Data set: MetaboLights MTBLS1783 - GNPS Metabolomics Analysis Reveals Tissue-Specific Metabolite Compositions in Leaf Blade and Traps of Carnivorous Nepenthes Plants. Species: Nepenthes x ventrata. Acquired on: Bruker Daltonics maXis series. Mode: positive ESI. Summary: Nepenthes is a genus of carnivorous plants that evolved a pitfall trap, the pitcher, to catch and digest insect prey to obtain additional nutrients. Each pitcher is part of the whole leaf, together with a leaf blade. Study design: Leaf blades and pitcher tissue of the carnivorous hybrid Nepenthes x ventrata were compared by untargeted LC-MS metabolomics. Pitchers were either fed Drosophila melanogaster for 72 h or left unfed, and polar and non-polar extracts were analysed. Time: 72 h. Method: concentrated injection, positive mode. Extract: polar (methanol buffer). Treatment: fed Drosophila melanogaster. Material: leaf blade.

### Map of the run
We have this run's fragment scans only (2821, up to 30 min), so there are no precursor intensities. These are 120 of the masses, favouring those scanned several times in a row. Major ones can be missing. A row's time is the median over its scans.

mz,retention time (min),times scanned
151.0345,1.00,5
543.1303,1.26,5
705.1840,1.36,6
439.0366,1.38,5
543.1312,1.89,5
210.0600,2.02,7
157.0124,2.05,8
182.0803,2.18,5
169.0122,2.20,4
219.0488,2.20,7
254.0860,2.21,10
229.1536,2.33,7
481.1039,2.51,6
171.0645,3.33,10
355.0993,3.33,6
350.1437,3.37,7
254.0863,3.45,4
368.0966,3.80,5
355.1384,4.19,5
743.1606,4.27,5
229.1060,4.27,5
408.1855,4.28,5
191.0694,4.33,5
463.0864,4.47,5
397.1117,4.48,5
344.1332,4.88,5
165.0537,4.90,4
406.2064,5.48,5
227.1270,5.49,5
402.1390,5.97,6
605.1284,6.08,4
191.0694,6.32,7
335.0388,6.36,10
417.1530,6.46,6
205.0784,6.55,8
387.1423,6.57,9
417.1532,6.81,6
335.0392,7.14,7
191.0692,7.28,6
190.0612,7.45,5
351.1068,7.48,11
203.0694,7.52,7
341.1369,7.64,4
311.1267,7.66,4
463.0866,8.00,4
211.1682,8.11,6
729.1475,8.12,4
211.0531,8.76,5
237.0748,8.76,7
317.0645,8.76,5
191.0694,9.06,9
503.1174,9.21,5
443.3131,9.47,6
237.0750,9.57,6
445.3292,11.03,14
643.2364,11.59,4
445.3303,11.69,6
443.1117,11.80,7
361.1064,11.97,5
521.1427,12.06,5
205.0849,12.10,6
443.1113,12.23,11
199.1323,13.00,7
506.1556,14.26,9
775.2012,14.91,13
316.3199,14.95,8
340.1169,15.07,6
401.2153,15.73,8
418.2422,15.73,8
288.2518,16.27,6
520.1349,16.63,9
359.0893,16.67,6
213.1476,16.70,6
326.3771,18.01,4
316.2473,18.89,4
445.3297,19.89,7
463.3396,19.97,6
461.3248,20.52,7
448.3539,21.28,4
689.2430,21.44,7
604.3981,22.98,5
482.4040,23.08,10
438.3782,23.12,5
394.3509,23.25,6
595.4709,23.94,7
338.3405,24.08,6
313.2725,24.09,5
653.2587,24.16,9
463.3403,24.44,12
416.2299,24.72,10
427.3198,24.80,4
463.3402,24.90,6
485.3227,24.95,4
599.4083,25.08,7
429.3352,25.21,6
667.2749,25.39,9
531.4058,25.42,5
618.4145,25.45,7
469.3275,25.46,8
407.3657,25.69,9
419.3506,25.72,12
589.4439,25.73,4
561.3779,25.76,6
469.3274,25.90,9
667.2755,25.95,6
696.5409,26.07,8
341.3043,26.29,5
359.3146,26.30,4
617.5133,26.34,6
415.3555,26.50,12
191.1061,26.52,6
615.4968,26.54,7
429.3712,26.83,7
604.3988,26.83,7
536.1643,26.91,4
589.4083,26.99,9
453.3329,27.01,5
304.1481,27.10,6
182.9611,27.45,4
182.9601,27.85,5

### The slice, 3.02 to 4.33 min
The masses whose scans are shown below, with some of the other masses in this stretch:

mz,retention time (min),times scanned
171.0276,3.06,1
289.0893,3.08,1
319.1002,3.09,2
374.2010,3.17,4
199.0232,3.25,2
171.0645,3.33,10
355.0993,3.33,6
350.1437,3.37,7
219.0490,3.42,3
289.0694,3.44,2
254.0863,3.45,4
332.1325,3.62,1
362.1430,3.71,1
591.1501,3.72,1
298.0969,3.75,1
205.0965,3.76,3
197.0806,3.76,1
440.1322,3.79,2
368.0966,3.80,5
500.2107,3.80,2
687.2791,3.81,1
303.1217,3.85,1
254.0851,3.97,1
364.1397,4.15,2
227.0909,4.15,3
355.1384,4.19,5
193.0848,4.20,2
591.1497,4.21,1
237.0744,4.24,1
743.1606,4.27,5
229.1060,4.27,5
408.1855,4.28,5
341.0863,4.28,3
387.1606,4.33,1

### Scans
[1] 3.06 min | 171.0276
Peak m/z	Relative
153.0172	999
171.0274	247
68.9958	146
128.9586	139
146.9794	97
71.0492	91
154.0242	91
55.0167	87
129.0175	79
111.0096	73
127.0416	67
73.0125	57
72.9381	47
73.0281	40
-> Likely formula C7H6O5 ([M+H]+, ion C7H7O5+). A better scan would help confirm this.
Peak assignments:
- 55.0167 C3H3O+
- 71.0492 C4H7O+ loss of C3O4
- 129.0175 C5H5O4+ loss of C2H2O
- 153.0172 C7H5O4+ loss of H2O
- 171.0274 C7H7O5+ precursor
Candidates for C7H6O5 [M+H]+, with the chance of each:
- Phloroglucinol carboxylic acid, O=C(O)c1c(O)cc(O)cc1O: 15%
- 5-hydroxy-2-methyl-4-oxopyran-3-carboxylic acid, Cc1occ(O)c(=O)c1C(=O)O: 4%
- not listed: 81%

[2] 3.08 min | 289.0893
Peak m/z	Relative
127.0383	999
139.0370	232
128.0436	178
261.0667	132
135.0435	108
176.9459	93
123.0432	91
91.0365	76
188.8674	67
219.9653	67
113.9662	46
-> The ion is C12H17O8+. A better scan would help confirm this.
Peak assignments:
- 123.0432 C7H7O2+
- 127.0383 C6H7O3+
- 135.0435 C8H7O2+

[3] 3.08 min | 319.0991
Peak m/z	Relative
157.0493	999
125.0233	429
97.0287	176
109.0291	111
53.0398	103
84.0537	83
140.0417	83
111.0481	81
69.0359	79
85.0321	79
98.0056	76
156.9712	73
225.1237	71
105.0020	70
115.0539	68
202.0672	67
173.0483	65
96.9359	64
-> Small ions: 125.0233 C6H5O3+, 115.0539 C9H7+, 97.0287 C5H5O2+.

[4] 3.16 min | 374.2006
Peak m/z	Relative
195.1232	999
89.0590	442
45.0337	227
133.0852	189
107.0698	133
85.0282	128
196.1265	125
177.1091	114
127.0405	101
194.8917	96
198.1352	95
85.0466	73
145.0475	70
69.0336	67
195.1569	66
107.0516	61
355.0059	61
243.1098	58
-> The ion is C14H32NO10+. A better scan would help confirm this.

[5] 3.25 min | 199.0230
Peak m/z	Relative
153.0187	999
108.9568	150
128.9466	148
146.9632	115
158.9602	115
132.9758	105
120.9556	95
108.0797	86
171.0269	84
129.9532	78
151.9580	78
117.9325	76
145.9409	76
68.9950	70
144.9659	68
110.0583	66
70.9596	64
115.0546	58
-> The ion is C8H7O6+. A better scan would help confirm this.
Peak assignments:
- 132.9758 C3HO6+ loss of C5H6
- 153.0187 C7H5O4+ loss of CH2O2

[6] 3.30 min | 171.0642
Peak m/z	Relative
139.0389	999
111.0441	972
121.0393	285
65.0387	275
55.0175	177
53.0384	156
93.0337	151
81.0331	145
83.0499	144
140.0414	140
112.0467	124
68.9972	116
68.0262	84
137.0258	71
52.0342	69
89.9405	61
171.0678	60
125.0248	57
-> The ion is C8H11O4+. Class: Phenols.
Peak assignments:
- 53.0384 C4H5+
- 55.0175 C3H3O+
- 65.0387 C5H5+
- 68.9972 C3HO2+
- 81.0331 C5H5O+ loss of C3H6O3
- 83.0499 C5H7O+ loss of C3H4O3
- 93.0337 C6H5O+ loss of C2H6O3
- 111.0441 C6H7O2+ loss of C2H4O2
- 139.0389 C7H7O3+ loss of CH4O

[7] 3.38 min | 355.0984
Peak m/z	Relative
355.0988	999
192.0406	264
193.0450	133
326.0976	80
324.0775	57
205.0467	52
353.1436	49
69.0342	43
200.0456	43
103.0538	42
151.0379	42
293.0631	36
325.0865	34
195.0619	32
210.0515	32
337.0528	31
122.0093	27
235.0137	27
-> Likely formula C14H20O9 ([M+Na]+, ion C14H20NaO9+).
Peak assignments:
- 69.0342 C4H5O+
- 103.0538 C8H7+
- 151.0379 C8H7O3+
- 192.0406 C10H8O4+•
- 195.0619 C8H12NaO4+
- 200.0456 C12H8O3+•
- 205.0467 C9H10NaO4+
- 210.0515 C10H10O5+•
- 293.0631 C12H14NaO7+ loss of C2H6O2
- 326.0976 C13H19NaO8+•
- 355.0988 C14H20NaO9+ precursor
Candidates for C14H20O9 [M+Na]+, with the chance of each:
- COc1ccc(O)c(OC2OC(CO)C(O)C(O)C2O)c1OC: 17%
- COc1c(OC2OC(CO)C(O)C(O)C2O)ccc(CO)c1O: 10%
- Koaburaside, COc1cc(OC2OC(CO)C(O)C(O)C2O)cc(OC)c1O: 6%
- not listed: 67%

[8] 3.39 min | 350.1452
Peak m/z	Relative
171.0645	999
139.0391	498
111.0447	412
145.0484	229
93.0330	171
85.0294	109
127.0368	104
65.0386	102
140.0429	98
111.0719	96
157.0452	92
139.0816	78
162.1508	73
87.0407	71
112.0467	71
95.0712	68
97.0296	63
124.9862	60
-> Comes out with scan 7, and together they fit one molecule, C14H20O9, as [M+Na]+ there and [M+NH4]+ here. The ion is then C14H24NO9+.
Peak assignments:
- 65.0386 C5H5+
- 93.0330 C6H5O+
- 111.0447 C6H7O2+
- 139.0391 C7H7O3+
- 145.0484 C6H9O4+
- 171.0645 C8H11O4+
Candidates for C14H20O9 [M+NH4]+, with the chance of each:
- Koaburaside, COc1cc(OC2OC(CO)C(O)C(O)C2O)cc(OC)c1O: 28%
- COc1ccc(O)c(OC2OC(CO)C(O)C(O)C2O)c1OC: 11%
- COc1cc(OC2OC(CO)C(O)C(O)C2O)cc(O)c1OC: 8%
- COc1cccc(OOC2OC(CO)C(O)C(O)C2O)c1OC: 3%
- not listed: 50%

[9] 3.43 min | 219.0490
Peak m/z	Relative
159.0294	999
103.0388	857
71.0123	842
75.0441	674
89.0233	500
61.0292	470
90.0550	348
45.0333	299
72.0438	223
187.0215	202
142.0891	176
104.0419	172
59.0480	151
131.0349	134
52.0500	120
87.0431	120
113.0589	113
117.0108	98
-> Tentative composition C8H11O7+. A better scan would help confirm this.
Peak assignments:
- 45.0333 C2H5O+
- 59.0480 C3H7O+
- 71.0123 C3H3O2+
- 75.0441 C3H7O2+
- 87.0431 C4H7O2+
- 89.0233 C3H5O3+
- 103.0388 C4H7O3+
- 113.0589 C6H9O2+

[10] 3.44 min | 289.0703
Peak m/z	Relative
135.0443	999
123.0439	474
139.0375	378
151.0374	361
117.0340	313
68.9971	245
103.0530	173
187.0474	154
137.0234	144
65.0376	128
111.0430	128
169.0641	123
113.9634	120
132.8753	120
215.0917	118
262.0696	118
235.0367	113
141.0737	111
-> The ion is C15H13O6+.
Peak assignments:
- 65.0376 C5H5+
- 68.9971 C3HO2+
- 103.0530 C8H7+
- 111.0430 C6H7O2+
- 117.0340 C8H5O+
- 123.0439 C7H7O2+
- 135.0443 C8H7O2+
- 137.0234 C7H5O3+
- 139.0375 C7H7O3+
- 169.0641 C12H9O+
Candidates, with the chance of each:
- Epigallocatechin, Oc1cc(O)c2c(c1)OC(c1cc(O)c(O)c(O)c1)C(O)C2 as [M+H-H2O]+: 7%
- O=C1c2cc(O)cc(O)c2OCC1c1ccc(O)c(O)c1 as [M+H]+: 6%
- not listed: 87%

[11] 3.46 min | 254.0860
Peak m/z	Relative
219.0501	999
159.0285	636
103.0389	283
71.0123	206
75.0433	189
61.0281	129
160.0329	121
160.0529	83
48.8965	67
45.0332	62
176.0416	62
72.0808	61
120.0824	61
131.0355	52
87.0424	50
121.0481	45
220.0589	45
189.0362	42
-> Likely formula C8H12O8 ([M+NH4]+, ion C8H16NO8+).
Peak assignments:
- 45.0332 C2H5O+
- 61.0281 C2H5O2+
- 71.0123 C3H3O2+
- 75.0433 C3H7O2+
- 103.0389 C4H7O3+
- 121.0481 C4H9O4+
- 159.0285 C6H7O5+
- 219.0501 C8H11O7+ loss of H2O + NH3
Candidates for C8H12O8 [M+NH4]+, with the chance of each:
- COC(=O)C(O)C(O)(C(=O)OC)C(=O)OC (in silico): 13%
- COC(=O)C(O)C(O)(CC(=O)O)C(=O)OC: 9%
- not listed: 78%

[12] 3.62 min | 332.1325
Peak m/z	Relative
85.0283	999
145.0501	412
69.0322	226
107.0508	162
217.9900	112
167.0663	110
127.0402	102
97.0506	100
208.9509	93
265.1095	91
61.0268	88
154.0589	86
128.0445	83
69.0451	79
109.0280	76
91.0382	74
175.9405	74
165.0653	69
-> Likely formula C14H18O8 ([M+NH4]+, ion C14H22NO8+).

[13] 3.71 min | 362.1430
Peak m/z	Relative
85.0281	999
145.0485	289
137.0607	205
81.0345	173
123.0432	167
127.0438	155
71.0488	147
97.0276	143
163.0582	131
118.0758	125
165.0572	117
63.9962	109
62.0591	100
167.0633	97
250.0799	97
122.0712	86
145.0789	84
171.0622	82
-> Tentative composition C15H24NO9+.
Peak assignments:
- 71.0488 C4H7O+
- 85.0281 C4H5O2+
- 97.0276 C5H5O2+
- 123.0432 C7H7O2+
- 145.0485 C6H9O4+
- 165.0572 C12H7N+•

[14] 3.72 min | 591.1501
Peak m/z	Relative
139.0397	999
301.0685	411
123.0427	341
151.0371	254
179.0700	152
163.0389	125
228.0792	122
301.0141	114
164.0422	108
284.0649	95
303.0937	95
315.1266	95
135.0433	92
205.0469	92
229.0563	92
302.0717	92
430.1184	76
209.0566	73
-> Tentative composition C31H27O12+. A better scan would help confirm this.

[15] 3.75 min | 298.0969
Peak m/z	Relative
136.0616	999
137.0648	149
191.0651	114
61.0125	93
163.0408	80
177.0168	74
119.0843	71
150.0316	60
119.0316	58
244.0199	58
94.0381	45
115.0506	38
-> [M+H]+ of C11H15N5O3S; a weak lead is 5'-methylthioadenosine, CSCC1OC(n2cnc3c(N)ncnc32)C(O)C1O or something close to it.
Peak assignments:
- 136.0616 C5H6N5+

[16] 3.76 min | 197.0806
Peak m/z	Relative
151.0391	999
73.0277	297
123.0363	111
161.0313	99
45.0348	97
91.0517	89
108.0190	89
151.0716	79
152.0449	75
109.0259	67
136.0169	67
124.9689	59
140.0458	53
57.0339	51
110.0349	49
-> Likely formula C10H12O4 ([M+H]+, ion C10H13O4+).
Peak assignments:
- 57.0339 C3H5O+
- 73.0277 C3H5O2+
- 151.0391 C8H7O3+ loss of C2H6O

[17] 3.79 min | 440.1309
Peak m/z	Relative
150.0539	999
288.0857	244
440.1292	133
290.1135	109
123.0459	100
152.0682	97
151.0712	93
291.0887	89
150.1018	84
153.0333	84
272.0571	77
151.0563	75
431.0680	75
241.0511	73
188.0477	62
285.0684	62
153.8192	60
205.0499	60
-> Small ions: 150.1018 C8H12N3+. Formula candidates: C15H26N3O10S+, score 0.24.

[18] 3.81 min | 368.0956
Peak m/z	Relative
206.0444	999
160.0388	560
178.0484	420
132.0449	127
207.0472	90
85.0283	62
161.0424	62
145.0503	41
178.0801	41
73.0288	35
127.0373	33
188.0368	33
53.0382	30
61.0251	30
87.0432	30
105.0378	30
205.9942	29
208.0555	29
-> Likely formula C16H17NO9 ([M+H]+, ion C16H18NO9+).
Peak assignments:
- 85.0283 C4H5O2+
- 132.0449 C8H6NO+
- 160.0388 C9H6NO2+
- 178.0484 C9H8NO3+
- 206.0444 C10H8NO4+
Candidates for C16H17NO9 [M+H]+, with the chance of each:
- Xanthurenate-8-O-glucoside, O=C(O)c1cc(O)c2cccc(OC3OC(CO)C(O)C(O)C3O)c2n1: 16%
- not listed: 84%

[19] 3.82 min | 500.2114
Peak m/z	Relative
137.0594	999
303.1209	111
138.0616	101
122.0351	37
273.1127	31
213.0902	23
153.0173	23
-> Likely formula C23H30O11 ([M+NH4]+, ion C23H34NO11+).
Peak assignments:
- 137.0594 C8H9O2+
- 303.1209 C17H19O5+
Candidates for C23H30O11 [M+NH4]+, with the chance of each:
- Hovetrichoside A, COc1cc(C(CO)C(OC2OC(CO)C(O)C(O)C2O)c2ccc(O)c(OC)c2)ccc1O: 12%
- COc1cc(C(CO)C(O)c2ccc(OC3OC(CO)C(O)C(O)C3O)c(OC)c2)ccc1O: 11%
- not listed: 77%

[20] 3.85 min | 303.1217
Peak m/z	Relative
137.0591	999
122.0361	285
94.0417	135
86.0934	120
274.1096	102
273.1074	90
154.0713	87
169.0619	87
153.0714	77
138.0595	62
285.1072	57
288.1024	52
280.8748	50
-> Tentative composition C17H19O5+. The call may need more than this one scan.
Peak assignments:
- 94.0417 C6H6O+•
- 122.0361 C7H6O2+•
- 137.0591 C8H9O2+

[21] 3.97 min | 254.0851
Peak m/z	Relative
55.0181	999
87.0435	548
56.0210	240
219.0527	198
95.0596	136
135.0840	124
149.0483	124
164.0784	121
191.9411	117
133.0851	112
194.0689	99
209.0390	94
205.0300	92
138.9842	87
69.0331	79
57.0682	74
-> Small ions: 87.0435 C4H7O2+, 55.0181 C3H3O+. Formula candidates: C8H16NO8+, score 0.16.

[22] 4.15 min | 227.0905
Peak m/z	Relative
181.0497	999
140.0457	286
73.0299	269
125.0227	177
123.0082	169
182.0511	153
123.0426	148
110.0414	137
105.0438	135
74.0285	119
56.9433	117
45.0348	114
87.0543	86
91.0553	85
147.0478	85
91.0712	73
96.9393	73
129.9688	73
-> The ion is C11H15O5+.
Peak assignments:
- 125.0227 C6H5O3+
- 140.0457 C7H8O3+•
- 181.0497 C9H9O4+ loss of C2H6O
Candidates for C11H14O5 [M+H]+, with the chance of each:
- COc1cc(C(=O)CCO)cc(OC)c1O: 14%
- ethyl 5-hydroxy-2,7-dimethyl-6-oxooxepine-4-carboxylate, CCOC(=O)C1=C(O)C(=O)C(C)OC(C)=C1: 4%
- not listed: 82%

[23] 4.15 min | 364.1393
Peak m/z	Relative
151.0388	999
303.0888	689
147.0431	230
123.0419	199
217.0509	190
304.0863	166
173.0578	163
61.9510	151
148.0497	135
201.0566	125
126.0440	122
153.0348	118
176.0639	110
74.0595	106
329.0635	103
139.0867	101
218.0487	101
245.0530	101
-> Tentative composition C18H22NO7+. A better scan would help confirm this.

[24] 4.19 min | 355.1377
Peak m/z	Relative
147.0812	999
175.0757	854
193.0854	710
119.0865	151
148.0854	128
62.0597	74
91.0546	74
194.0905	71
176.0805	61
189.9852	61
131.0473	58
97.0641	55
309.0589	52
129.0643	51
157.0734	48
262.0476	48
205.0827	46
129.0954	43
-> Mass differences fit C6H10O5 to 193.0854, C6H12O6 to 175.0757. Small ions: 91.0546 C7H7+, 62.0597 C2H8NO+.

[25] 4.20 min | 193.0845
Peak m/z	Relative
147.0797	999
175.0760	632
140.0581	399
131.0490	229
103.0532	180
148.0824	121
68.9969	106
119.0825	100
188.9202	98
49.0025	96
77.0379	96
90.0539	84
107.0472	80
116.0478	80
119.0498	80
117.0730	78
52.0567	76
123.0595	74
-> Likely formula C11H12O3 ([M+H]+, ion C11H13O3+). A better scan would help confirm this.
Peak assignments:
- 68.9969 C3HO2+
- 77.0379 C6H5+
- 103.0532 C8H7+ loss of C3H6O3
- 131.0490 C9H7O+ loss of C2H6O2
- 147.0797 C10H11O+ loss of CH2O2

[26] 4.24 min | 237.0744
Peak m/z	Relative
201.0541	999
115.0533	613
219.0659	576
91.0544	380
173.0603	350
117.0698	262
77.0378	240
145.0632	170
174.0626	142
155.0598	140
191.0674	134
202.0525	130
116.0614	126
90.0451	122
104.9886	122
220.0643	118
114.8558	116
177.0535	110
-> Tentative composition C12H13O5+. The call may need more than this one scan.
Peak assignments:
- 77.0378 C6H5+
- 91.0544 C7H7+
- 115.0533 C9H7+
- 116.0614 C9H8+•
- 117.0698 C9H9+
- 177.0535 C10H9O3+ loss of C2H4O2
- 201.0541 C12H9O3+ loss of 2 H2O

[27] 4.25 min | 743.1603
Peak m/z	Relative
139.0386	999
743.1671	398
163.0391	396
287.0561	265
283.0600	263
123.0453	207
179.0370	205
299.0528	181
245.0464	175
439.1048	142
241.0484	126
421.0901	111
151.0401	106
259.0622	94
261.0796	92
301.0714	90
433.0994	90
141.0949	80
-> Tentative composition C35H35O16S+. A better scan would help confirm this.
Peak assignments:
- 139.0386 C7H7O3+
- 163.0391 C9H7O3+
- 179.0370 C6H11O4S+
- 241.0484 C14H9O4+
- 245.0464 C10H13O5S+
- 259.0622 C11H15O5S+
- 261.0796 C7H17O10+
- 283.0600 C16H11O5+
- 287.0561 C12H15O6S+
- 743.1671 C35H35O16S+ precursor

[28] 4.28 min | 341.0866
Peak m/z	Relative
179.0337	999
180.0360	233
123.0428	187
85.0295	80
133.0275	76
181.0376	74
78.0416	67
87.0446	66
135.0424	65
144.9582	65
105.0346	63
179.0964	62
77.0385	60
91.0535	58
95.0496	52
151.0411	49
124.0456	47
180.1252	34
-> Tentative composition C15H17O9+. A better scan would help confirm this.
Peak assignments:
- 77.0385 C6H5+
- 87.0446 C4H7O2+
- 91.0535 C7H7+
- 95.0496 C6H7O+
- 123.0428 C7H7O2+
- 133.0275 C8H5O2+
- 179.0337 C9H7O4+
Candidates for C15H16O9 [M+H]+, with the chance of each:
- Esculin, O=c1ccc2cc(OC3OC(CO)C(O)C(O)C3O)c(O)cc2o1: 11%
- O=c1ccc2c(O)cc(OC3OC(CO)C(O)C(O)C3O)cc2o1: 6%
- Daphnin, O=c1ccc2ccc(OC3OC(CO)C(O)C(O)C3O)c(O)c2o1: 6%
- not listed: 77%

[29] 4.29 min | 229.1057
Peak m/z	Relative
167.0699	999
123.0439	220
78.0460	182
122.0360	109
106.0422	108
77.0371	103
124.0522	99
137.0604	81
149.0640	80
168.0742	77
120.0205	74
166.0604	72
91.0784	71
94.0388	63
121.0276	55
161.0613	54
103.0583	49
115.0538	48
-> [M+H]+ of C11H16O5; a weak lead is chlamydospordiol, COc1cc(=O)oc(C(C)C(C)O)c1CO or something close to it.
Peak assignments:
- 78.0460 C6H6+•
- 115.0538 C9H7+
- 121.0276 C7H5O2+
- 122.0360 C7H6O2+•
- 123.0439 C7H7O2+
- 167.0699 C9H11O3+ loss of C2H6O2
Candidates for C11H16O5 [M+H]+, with the chance of each:
- chlamydospordiol, COc1cc(=O)oc(C(C)C(C)O)c1CO: 43%
- 3-(4-hydroxy-3,5-dimethoxyphenyl)propane-1,2-diol, COc1cc(CC(O)CO)cc(OC)c1O: 5%
- not listed: 52%

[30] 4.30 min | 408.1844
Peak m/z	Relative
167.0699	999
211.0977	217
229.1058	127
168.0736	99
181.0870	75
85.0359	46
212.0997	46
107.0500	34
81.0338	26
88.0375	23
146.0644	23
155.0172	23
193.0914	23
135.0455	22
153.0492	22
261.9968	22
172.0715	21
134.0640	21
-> The ion is C17H30NO10+. A better scan would help confirm this.
Peak assignments:
- 167.0699 C9H11O3+
- 211.0977 C14H13NO+•
- 229.1058 C11H17O5+

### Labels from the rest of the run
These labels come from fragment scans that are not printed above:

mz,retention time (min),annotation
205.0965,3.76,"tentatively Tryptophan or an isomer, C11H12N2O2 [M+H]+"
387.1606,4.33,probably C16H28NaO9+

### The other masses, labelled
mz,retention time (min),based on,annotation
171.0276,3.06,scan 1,probably C7H6O5 [M+H]+
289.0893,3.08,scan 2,probably C12H17O8+
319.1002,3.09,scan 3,unknown
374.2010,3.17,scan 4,probably C14H32NO10+
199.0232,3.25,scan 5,probably C8H7O6+
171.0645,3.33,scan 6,C8H11O4+
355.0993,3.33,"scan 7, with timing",probably [M+Na]+ of the molecule that gives 350.1437 (C14H20O9)
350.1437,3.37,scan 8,probably C14H20O9 [M+NH4]+
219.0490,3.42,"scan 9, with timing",probably [M+H-H2O]+ of the molecule that gives 254.0863 (C8H12O8)
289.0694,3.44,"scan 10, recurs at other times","C15H13O6+ (perhaps background, or a peak's tail)"
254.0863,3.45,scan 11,probably C8H12O8 [M+NH4]+
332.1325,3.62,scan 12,probably C14H18O8 [M+NH4]+
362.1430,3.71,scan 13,tentatively C15H24NO9+
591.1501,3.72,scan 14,tentatively C31H27O12+
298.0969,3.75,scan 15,"tentatively 5'-methylthioadenosine or an isomer, C11H15N5O3S [M+H]+"
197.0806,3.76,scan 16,probably C10H12O4 [M+H]+
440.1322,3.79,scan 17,unknown
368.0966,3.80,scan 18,probably C16H17NO9 [M+H]+
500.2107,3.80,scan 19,probably C23H30O11 [M+NH4]+
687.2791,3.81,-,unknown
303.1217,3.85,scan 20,tentatively C17H19O5+
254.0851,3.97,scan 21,unknown
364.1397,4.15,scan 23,tentatively C18H22NO7+
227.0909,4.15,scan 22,C11H15O5+
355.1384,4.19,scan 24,unknown
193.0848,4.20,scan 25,probably C11H12O3 [M+H]+
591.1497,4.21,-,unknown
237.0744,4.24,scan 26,tentatively C12H13O5+
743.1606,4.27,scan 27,tentatively C35H35O16S+
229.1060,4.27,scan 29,"tentatively chlamydospordiol or an isomer, C11H16O5 [M+H]+"
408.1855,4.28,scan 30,probably C17H30NO10+
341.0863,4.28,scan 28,tentatively C15H17O9+

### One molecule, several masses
- At 3.37 min, 2 masses probably come from one molecule, C14H20O9: 350.1437 [M+NH4]+ and 355.0993 [M+Na]+.
- At 3.45 min, 2 masses probably come from one molecule, C8H12O8: 254.0863 [M+NH4]+ and 219.0490 [M+H-H2O]+.